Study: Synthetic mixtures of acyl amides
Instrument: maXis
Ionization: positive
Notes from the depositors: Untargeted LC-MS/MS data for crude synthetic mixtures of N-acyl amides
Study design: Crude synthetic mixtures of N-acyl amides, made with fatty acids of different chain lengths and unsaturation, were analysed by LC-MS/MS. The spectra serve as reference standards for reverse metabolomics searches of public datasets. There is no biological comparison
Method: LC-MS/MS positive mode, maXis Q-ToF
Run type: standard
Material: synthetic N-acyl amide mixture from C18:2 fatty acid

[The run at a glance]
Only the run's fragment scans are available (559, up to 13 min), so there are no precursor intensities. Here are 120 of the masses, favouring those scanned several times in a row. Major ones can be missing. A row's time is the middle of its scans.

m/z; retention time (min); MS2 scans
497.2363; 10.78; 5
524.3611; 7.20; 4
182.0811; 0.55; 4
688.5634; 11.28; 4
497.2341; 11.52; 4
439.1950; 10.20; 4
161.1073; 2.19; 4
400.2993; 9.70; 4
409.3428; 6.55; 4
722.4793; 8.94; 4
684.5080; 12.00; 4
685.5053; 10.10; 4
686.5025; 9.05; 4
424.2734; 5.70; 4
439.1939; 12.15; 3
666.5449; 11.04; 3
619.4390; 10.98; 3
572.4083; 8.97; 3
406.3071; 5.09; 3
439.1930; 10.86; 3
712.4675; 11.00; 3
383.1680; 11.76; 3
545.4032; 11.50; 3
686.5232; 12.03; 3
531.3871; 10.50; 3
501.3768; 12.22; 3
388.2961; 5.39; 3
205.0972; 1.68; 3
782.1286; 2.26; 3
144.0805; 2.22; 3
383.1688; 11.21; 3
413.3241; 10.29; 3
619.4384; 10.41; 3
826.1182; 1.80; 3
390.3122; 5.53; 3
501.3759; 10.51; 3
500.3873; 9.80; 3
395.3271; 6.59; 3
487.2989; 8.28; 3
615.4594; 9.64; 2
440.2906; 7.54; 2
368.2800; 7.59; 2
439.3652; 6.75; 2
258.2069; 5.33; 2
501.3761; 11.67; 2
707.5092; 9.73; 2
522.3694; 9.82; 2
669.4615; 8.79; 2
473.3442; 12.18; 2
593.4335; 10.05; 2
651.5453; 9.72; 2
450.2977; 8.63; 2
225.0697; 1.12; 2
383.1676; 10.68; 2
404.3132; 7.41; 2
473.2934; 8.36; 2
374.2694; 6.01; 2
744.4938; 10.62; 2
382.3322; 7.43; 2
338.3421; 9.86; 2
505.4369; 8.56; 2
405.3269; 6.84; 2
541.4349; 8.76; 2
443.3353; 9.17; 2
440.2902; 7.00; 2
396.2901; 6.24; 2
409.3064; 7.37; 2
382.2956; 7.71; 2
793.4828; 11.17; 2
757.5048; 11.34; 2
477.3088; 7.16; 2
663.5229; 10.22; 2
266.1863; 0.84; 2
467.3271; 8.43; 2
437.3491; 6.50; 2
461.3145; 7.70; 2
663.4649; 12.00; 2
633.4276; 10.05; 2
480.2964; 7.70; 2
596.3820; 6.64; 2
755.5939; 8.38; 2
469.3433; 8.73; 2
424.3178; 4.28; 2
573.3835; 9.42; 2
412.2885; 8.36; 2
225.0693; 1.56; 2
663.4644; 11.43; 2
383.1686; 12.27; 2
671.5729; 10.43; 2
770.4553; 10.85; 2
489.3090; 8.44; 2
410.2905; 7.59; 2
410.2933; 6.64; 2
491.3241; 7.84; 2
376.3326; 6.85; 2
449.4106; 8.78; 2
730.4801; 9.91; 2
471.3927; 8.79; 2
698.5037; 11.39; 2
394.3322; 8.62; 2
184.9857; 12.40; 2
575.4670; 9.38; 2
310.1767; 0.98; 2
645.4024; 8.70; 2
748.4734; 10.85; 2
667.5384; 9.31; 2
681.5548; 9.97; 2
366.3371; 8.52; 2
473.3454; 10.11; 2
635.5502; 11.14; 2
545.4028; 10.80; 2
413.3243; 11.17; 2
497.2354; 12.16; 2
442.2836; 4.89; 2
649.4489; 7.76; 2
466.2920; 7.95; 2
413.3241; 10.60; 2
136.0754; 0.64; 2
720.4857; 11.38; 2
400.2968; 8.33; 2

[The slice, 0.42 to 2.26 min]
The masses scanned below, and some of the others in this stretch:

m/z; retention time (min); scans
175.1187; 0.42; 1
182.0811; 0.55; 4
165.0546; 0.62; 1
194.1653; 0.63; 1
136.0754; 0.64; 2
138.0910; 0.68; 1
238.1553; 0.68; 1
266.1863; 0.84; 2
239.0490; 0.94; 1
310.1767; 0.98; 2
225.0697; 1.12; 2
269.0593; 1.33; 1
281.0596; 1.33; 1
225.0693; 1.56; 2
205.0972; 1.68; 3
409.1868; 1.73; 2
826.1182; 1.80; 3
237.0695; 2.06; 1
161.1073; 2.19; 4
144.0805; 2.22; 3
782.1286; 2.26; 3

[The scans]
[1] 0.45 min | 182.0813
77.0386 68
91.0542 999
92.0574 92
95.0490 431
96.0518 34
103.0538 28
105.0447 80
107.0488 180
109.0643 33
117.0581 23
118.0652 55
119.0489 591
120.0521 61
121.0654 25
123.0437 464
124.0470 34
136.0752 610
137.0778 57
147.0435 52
Level 2: Tyrosine | C9H11NO3 | [M+H]+ | NC(Cc1ccc(O)cc1)C(=O)O.
Annotated peaks:
77.0386 = C6H5+ phenyl
91.0542 = C7H7+ benzyl/tropylium
95.0490 = C6H7O+ loss of C3H5NO2
103.0538 = C8H7+ loss of CH5NO3
107.0488 = C7H7O+ hydroxybenzyl
109.0643 = C7H9O+ loss of C2H3NO2
118.0652 = C8H8N+ loss of CH2O2 + H2O
119.0489 = C8H7O+ loss of CH5NO2
121.0654 = C8H9O+ loss of CH3NO2
123.0437 = C7H7O2+ loss of C2H5NO
136.0752 = C8H10NO+ tyrosine immonium
147.0435 = C9H7O2+ loss of H2O + NH3

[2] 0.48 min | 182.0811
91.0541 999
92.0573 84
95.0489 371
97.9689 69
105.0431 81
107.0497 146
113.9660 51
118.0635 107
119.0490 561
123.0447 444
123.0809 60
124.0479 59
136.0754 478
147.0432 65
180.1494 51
Neutral formula C9H11NO3 ([M+H]+); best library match Tyrosine, SMILES NC(Cc1ccc(O)cc1)C(=O)O.
Annotated peaks:
91.0541 = C7H7+ benzyl/tropylium
95.0489 = C6H7O+ loss of C3H5NO2
107.0497 = C7H7O+ hydroxybenzyl
119.0490 = C8H7O+ loss of CH5NO2
123.0447 = C7H7O2+ loss of C2H5NO
136.0754 = C8H10NO+ tyrosine immonium
147.0432 = C9H7O2+ loss of H2O + NH3

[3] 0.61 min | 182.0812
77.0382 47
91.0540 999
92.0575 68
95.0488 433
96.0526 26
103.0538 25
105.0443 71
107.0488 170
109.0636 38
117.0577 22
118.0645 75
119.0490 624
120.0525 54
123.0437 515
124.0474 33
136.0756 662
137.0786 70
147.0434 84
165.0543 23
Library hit: Tyrosine; C9H11NO3; [M+H]+; NC(Cc1ccc(O)cc1)C(=O)O.
Annotated peaks:
77.0382 = C6H5+ phenyl
91.0540 = C7H7+ benzyl/tropylium
95.0488 = C6H7O+ loss of C3H5NO2
103.0538 = C8H7+ loss of CH5NO3
107.0488 = C7H7O+ hydroxybenzyl
118.0645 = C8H8N+ loss of CH2O2 + H2O
119.0490 = C8H7O+ loss of CH5NO2
123.0437 = C7H7O2+ loss of C2H5NO
136.0756 = C8H10NO+ tyrosine immonium
147.0434 = C9H7O2+ loss of H2O + NH3
165.0543 = C9H9O3+ loss of NH3

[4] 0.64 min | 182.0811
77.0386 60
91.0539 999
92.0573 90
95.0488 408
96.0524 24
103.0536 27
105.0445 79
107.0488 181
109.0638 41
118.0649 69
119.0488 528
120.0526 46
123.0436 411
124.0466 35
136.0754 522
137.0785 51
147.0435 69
Level 2: Tyrosine | C9H11NO3 | [M+H]+ | NC(Cc1ccc(O)cc1)C(=O)O.
Annotated peaks:
77.0386 = C6H5+ phenyl
91.0539 = C7H7+ benzyl/tropylium
95.0488 = C6H7O+ loss of C3H5NO2
103.0536 = C8H7+ loss of CH5NO3
107.0488 = C7H7O+ hydroxybenzyl
109.0638 = C7H9O+ loss of C2H3NO2
118.0649 = C8H8N+ loss of CH2O2 + H2O
119.0488 = C8H7O+ loss of CH5NO2
123.0436 = C7H7O2+ loss of C2H5NO
136.0754 = C8H10NO+ tyrosine immonium
147.0435 = C9H7O2+ loss of H2O + NH3

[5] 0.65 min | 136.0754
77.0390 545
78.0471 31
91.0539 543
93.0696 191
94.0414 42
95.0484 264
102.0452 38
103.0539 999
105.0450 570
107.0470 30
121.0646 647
The ion is C8H10NO+. May be an in-source fragment.

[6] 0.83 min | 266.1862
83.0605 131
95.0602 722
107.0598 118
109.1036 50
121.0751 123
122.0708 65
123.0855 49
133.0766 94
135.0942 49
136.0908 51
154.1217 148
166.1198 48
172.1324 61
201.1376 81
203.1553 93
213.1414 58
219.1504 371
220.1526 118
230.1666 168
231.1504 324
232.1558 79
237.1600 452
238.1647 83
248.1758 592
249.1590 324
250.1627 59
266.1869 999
Ion C14H24N3O2+; neutral C14H23N3O2, RDBE 5; structure open.
Annotated peaks:
83.0605 = C4H7N2+ loss of C10H17NO2
95.0602 = C5H7N2+ loss of C9H17NO2
107.0598 = C6H7N2+ loss of C8H17NO2
121.0751 = C7H9N2+ loss of C7H15NO2
122.0708 = C6H8N3+ loss of C8H16O2
133.0766 = C8H9N2+ loss of C6H15NO2
154.1217 = C9H16NO+ loss of C5H8N2O
172.1324 = C9H18NO2+ loss of C5H6N2
201.1376 = C13H17N2+
237.1600 = C13H21N2O2+ loss of CH3N
248.1758 = C14H22N3O+ loss of H2O
249.1590 = C14H21N2O2+ loss of NH3
266.1869 = C14H24N3O2+ precursor

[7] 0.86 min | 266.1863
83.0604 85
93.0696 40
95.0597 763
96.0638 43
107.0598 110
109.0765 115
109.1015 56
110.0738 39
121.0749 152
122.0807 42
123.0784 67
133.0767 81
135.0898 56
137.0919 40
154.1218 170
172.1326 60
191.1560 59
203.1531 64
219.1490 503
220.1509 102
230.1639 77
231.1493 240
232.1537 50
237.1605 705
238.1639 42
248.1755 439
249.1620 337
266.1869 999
Neutral losses: H2O to 248.1755, H2O + NH3 to 231.1493, 2 H2O to 230.1639. Low-mass fragments fit 109.1015 C8H13+, 109.0765 C6H9N2+, 107.0598 C6H7N2+, 95.0597 C5H7N2+, 93.0696 C7H9+, 83.0604 C4H7N2+.

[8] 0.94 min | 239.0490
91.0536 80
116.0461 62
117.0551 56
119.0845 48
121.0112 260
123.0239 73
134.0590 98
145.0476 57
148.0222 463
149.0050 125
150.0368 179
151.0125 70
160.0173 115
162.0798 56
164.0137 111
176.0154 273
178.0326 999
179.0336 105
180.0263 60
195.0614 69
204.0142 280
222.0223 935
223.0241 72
Ion formula probably C10H11N2O3S+.
Structure candidates for C10H10N2O3S [M+H]+, most likely first:
2-amino-3-(4-hydroxy-1,3-benzothiazol-7-yl)propanoic acid, NC(Cc1ccc(O)c2ncsc12)C(=O)O: 13%
none of these: 87%
Annotated peaks:
91.0536 = C7H7+ loss of C3H4N2O3S
119.0845 = C9H11+ loss of CN2O3S
121.0112 = C7H5S+ loss of C3H6N2O3
134.0590 = C8H8NO+ loss of C2H3NO2S
148.0222 = C8H6NS+ loss of C2H5NO3
149.0050 = C8H5OS+ loss of C2H6N2O2
150.0368 = C8H8NS+ loss of C2H3NO3
176.0154 = C9H6NOS+ loss of CH5NO2
178.0326 = C9H8NOS+ loss of CH3NO2
222.0223 = C10H8NO3S+ loss of NH3

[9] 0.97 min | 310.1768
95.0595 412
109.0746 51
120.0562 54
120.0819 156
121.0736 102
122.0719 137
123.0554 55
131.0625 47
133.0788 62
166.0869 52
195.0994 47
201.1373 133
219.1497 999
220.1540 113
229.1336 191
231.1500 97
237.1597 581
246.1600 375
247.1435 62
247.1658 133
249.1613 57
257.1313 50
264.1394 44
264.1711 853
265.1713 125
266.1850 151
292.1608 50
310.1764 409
Ion C15H24N3O4+, likely [M+H]+ of C15H23N3O4; structure open.
Structure candidates for C15H23N3O4 [M+H]+, most likely first:
O=C(O)CCCCCCCC1NC(C(=O)O)Cc2[nH]cnc21 (in silico): 13%
NC(Cc1nc[nH]c1CC=CCCCCCC(=O)O)C(=O)O (in silico): 3%
none of these: 84%
Annotated peaks:
95.0595 = C5H7N2+
120.0562 = C6H6N3+ loss of C9H18O4
122.0719 = C6H8N3+ loss of C9H16O4
123.0554 = C6H7N2O+ loss of C9H17NO3
166.0869 = C9H12NO2+ loss of C6H12N2O2
219.1497 = C13H19N2O+ loss of C2H5NO3
229.1336 = C14H17N2O+
237.1597 = C13H21N2O2+ loss of C2H3NO2
246.1600 = C14H20N3O+ loss of CH2O2 + H2O
247.1435 = C14H19N2O2+ loss of CH5NO2
264.1711 = C14H22N3O2+ loss of CH2O2
266.1850 = C14H24N3O2+ loss of CO2
310.1764 = C15H24N3O4+ precursor

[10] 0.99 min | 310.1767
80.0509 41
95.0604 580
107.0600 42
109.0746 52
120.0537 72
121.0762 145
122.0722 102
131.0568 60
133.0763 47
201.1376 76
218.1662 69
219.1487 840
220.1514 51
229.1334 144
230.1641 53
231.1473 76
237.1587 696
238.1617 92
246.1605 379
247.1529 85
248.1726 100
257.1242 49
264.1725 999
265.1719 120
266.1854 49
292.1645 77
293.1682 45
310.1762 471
Ion C15H24N3O4+, likely [M+H]+ of C15H23N3O4; structure open.
Structure candidates for C15H23N3O4 [M+H]+, most likely first:
O=C(O)CCCCCCCC1NC(C(=O)O)Cc2[nH]cnc21 (in silico): 13%
NC(Cc1nc[nH]c1CC=CCCCCCC(=O)O)C(=O)O (in silico): 3%
none of these: 84%
Annotated peaks:
95.0604 = C5H7N2+
107.0600 = C6H7N2+
121.0762 = C7H9N2+ loss of C8H15NO4
122.0722 = C8H10O+•
133.0763 = C8H9N2+ loss of C7H15NO4
201.1376 = C13H17N2+ loss of C2H7NO4
219.1487 = C13H19N2O+ loss of C2H5NO3
229.1334 = C14H17N2O+
230.1641 = C14H20N3+ loss of CH4O4
237.1587 = C13H21N2O2+ loss of C2H3NO2
246.1605 = C14H20N3O+ loss of CH2O2 + H2O
266.1854 = C14H24N3O2+ loss of CO2
292.1645 = C15H22N3O3+ loss of H2O
310.1762 = C15H24N3O4+ precursor

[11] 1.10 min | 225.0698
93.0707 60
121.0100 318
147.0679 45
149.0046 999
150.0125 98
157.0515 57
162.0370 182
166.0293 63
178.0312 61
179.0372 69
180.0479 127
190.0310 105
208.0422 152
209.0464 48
Ion formula probably C10H13N2O2S+. This ion alone may not settle the call.
Annotated peaks:
93.0707 = C7H9+ loss of C3H4N2O2S
121.0100 = C7H5S+ loss of C3H8N2O2
149.0046 = C8H5OS+ loss of C2H8N2O
162.0370 = C9H8NS+ loss of CH5NO2
178.0312 = C9H8NOS+ loss of CH5NO
180.0479 = C9H10NOS+ loss of CH3NO
190.0310 = C10H8NOS+ loss of H2O + NH3
208.0422 = C10H10NO2S+ loss of NH3

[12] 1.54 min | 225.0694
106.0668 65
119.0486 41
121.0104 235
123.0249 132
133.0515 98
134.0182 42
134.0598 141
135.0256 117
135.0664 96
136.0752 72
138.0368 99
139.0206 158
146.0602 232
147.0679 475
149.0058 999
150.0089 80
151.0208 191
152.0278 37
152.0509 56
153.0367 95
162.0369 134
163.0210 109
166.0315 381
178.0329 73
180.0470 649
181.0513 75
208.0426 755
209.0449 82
Ion C10H13N2O2S+, likely [M+H]+ of C10H12N2O2S; structure open.
Structure candidates for C10H12N2O2S [M+H]+, most likely first:
NCCc1cc(O)c2c(c1)SCC(=O)N2 (in silico): 6%
NCCc1cc(O)c2c(c1)SC(=O)CN2 (in silico): 4%
NCCc1ccc(O)c2c1SC(C=O)N2: 3%
NCCc1ccc(O)c2c1SCC(=O)N2 (in silico): 3%
none of these: 84%
Annotated peaks:
119.0486 = C8H7O+ loss of C2H6N2OS
121.0104 = C7H5S+ loss of C3H8N2O2
134.0598 = C8H8NO+ loss of C2H5NOS
135.0256 = C8H7S+ loss of C2H6N2O2
136.0752 = C8H10NO+ loss of C2H3NOS
138.0368 = C7H8NS+ loss of C3H5NO2
139.0206 = C7H7OS+ loss of C3H6N2O
146.0602 = C9H8NO+ loss of CH5NOS
147.0679 = C9H9NO+•
149.0058 = C8H5OS+ loss of C2H8N2O
151.0208 = C8H7OS+ loss of C2H6N2O
153.0367 = C8H9OS+ loss of C2H4N2O
162.0369 = C9H8NS+ loss of CH5NO2
163.0210 = C9H7OS+ loss of CH6N2O
166.0315 = C8H8NOS+ loss of C2H5NO
180.0470 = C9H10NOS+ loss of CH3NO
208.0426 = C10H10NO2S+ loss of NH3

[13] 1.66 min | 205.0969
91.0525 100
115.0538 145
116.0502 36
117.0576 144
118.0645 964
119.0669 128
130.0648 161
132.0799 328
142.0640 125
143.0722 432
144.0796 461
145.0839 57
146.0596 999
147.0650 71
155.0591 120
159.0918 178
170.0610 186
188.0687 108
C11H12N2O2, seen as [M+H]+. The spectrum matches Tryptophan, NC(Cc1c[nH]c2ccccc12)C(=O)O (MSI level 2).
Annotated peaks:
115.0538 = C9H7+ loss of C2H6N2O2
117.0576 = C8H7N+•
118.0645 = C8H8N+ loss of C3H5NO2
130.0648 = C9H8N+ indolylmethyl (quinolinium)
132.0799 = C9H10N+ loss of C2H3NO2
142.0640 = C10H8N+ loss of CH5NO2
143.0722 = C10H9N+•
144.0796 = C10H10N+ loss of CH3NO2
146.0596 = C9H8NO+ loss of C2H5NO
159.0918 = C10H11N2+ tryptophan immonium

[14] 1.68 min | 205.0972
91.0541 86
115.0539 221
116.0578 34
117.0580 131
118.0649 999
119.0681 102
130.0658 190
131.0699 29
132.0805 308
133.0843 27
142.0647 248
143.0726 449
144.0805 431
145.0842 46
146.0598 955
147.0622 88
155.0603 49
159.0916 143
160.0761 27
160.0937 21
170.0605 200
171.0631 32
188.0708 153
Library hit: Tryptophan; C11H12N2O2; [M+H]+; NC(Cc1c[nH]c2ccccc12)C(=O)O.
Annotated peaks:
91.0541 = C7H7+ loss of C4H6N2O2
115.0539 = C9H7+ loss of C2H6N2O2
117.0580 = C8H7N+•
118.0649 = C8H8N+ loss of C3H5NO2
130.0658 = C9H8N+ indolylmethyl (quinolinium)
132.0805 = C9H10N+ loss of C2H3NO2
142.0647 = C10H8N+ loss of CH5NO2
143.0726 = C10H9N+•
144.0805 = C10H10N+ loss of CH3NO2
146.0598 = C9H8NO+ loss of C2H5NO
159.0916 = C10H11N2+ tryptophan immonium
170.0605 = C11H8NO+ loss of H2O + NH3
188.0708 = C11H10NO2+ loss of NH3

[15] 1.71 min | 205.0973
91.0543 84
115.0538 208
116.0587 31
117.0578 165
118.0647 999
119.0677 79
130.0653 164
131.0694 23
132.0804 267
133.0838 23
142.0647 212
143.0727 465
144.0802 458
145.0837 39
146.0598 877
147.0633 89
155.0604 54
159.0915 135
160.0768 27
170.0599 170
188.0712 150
C11H12N2O2, seen as [M+H]+. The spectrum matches Tryptophan, NC(Cc1c[nH]c2ccccc12)C(=O)O (MSI level 2).
Annotated peaks:
91.0543 = C7H7+ loss of C4H6N2O2
115.0538 = C9H7+ loss of C2H6N2O2
117.0578 = C8H7N+•
118.0647 = C8H8N+ loss of C3H5NO2
130.0653 = C9H8N+ indolylmethyl (quinolinium)
132.0804 = C9H10N+ loss of C2H3NO2
142.0647 = C10H8N+ loss of CH5NO2
143.0727 = C10H9N+•
144.0802 = C10H10N+ loss of CH3NO2
146.0598 = C9H8NO+ loss of C2H5NO
159.0915 = C10H11N2+ tryptophan immonium
170.0599 = C11H8NO+ loss of H2O + NH3
188.0712 = C11H10NO2+ loss of NH3

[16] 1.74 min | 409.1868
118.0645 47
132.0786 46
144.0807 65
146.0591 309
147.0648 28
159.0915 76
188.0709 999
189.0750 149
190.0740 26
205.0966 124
Elutes with scan 13, and together they fit one molecule, C11H12N2O2, as [M+H]+ there and [2M+H]+ here. So this ion is probably C22H25N4O4+.
Annotated peaks:
118.0645 = C8H8N+
144.0807 = C10H10N+
146.0591 = C9H8NO+
159.0915 = C10H11N2+
188.0709 = C11H10NO2+
205.0966 = C11H13N2O2+

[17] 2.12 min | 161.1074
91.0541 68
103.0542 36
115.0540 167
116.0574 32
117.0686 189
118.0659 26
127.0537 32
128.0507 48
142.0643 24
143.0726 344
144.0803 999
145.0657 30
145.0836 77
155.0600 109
Likely Tryptamine, NCCc1c[nH]c2ccccc12 (C10H12N2, [M+H]+).
Structure candidates for C10H12N2 [M+H]+, most likely first:
Tryptamine, NCCc1c[nH]c2ccccc12: 83%
none of these: 17%
Annotated peaks:
91.0541 = C7H7+ loss of C3H6N2
115.0540 = C9H7+ loss of CH6N2
143.0726 = C10H9N+•
144.0803 = C10H10N+ loss of NH3

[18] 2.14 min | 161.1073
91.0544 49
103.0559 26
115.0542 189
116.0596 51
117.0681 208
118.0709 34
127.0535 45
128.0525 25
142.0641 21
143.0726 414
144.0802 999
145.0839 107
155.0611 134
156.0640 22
Likely Tryptamine, NCCc1c[nH]c2ccccc12 (C10H12N2, [M+H]+). Class: Indoles and derivatives.
Structure candidates for C10H12N2 [M+H]+, most likely first:
Tryptamine, NCCc1c[nH]c2ccccc12: 83%
none of these: 17%
Annotated peaks:
91.0544 = C7H7+ loss of C3H6N2
115.0542 = C9H7+ loss of CH6N2
143.0726 = C10H9N+•
144.0802 = C10H10N+ loss of NH3

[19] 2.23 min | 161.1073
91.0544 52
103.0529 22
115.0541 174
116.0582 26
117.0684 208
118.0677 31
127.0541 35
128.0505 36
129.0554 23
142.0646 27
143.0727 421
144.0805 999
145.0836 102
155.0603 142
Likely Tryptamine, NCCc1c[nH]c2ccccc12 (C10H12N2, [M+H]+).
Structure candidates for C10H12N2 [M+H]+, most likely first:
Tryptamine, NCCc1c[nH]c2ccccc12: 83%
none of these: 17%
Annotated peaks:
91.0544 = C7H7+ loss of C3H6N2
115.0541 = C9H7+ loss of CH6N2
143.0727 = C10H9N+•
144.0805 = C10H10N+ loss of NH3

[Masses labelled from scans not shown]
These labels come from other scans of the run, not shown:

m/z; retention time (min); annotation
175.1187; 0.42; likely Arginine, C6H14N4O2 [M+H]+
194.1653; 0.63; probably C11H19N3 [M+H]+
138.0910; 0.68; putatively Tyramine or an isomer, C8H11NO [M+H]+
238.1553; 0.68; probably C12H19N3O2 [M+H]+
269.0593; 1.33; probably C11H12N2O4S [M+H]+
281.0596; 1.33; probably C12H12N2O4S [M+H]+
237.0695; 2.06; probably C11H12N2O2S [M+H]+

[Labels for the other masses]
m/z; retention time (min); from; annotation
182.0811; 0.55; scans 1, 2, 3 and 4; putatively Tyrosine, C9H11NO3 [M+H]+
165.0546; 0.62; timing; probably [M+H-NH3]+ of the molecule that gives 182.0811 (putatively Tyrosine)
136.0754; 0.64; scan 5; probably C8H10NO+
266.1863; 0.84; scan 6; C14H24N3O2+
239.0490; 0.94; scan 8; tentatively C10H11N2O3S+
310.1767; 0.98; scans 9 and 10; probably C15H23N3O4 [M+H]+
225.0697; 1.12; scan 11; tentatively C10H13N2O2S+
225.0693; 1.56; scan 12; probably C10H12N2O2S [M+H]+
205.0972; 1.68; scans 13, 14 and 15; putatively Tryptophan, C11H12N2O2 [M+H]+
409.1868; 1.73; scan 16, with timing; probably [2M+H]+ of the molecule that gives 205.0972 (putatively Tryptophan)
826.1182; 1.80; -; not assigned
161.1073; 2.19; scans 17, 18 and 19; likely Tryptamine, C10H12N2 [M+H]+
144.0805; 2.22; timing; probably [M+H-NH3]+ of the molecule that gives 161.1073 (likely Tryptamine)
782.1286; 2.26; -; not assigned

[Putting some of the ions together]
- At 0.55 min, 2 masses probably come from one molecule, putatively Tyrosine (C9H11NO3): 182.0811 [M+H]+ and 165.0546 [M+H-NH3]+.
- At 1.68 min, 2 masses probably come from one molecule, putatively Tryptophan (C11H12N2O2): 205.0972 [M+H]+ and 409.1868 [2M+H]+.
- At 2.19 min, 2 masses probably come from one molecule, likely Tryptamine (C10H12N2): 161.1073 [M+H]+ and 144.0805 [M+H-NH3]+.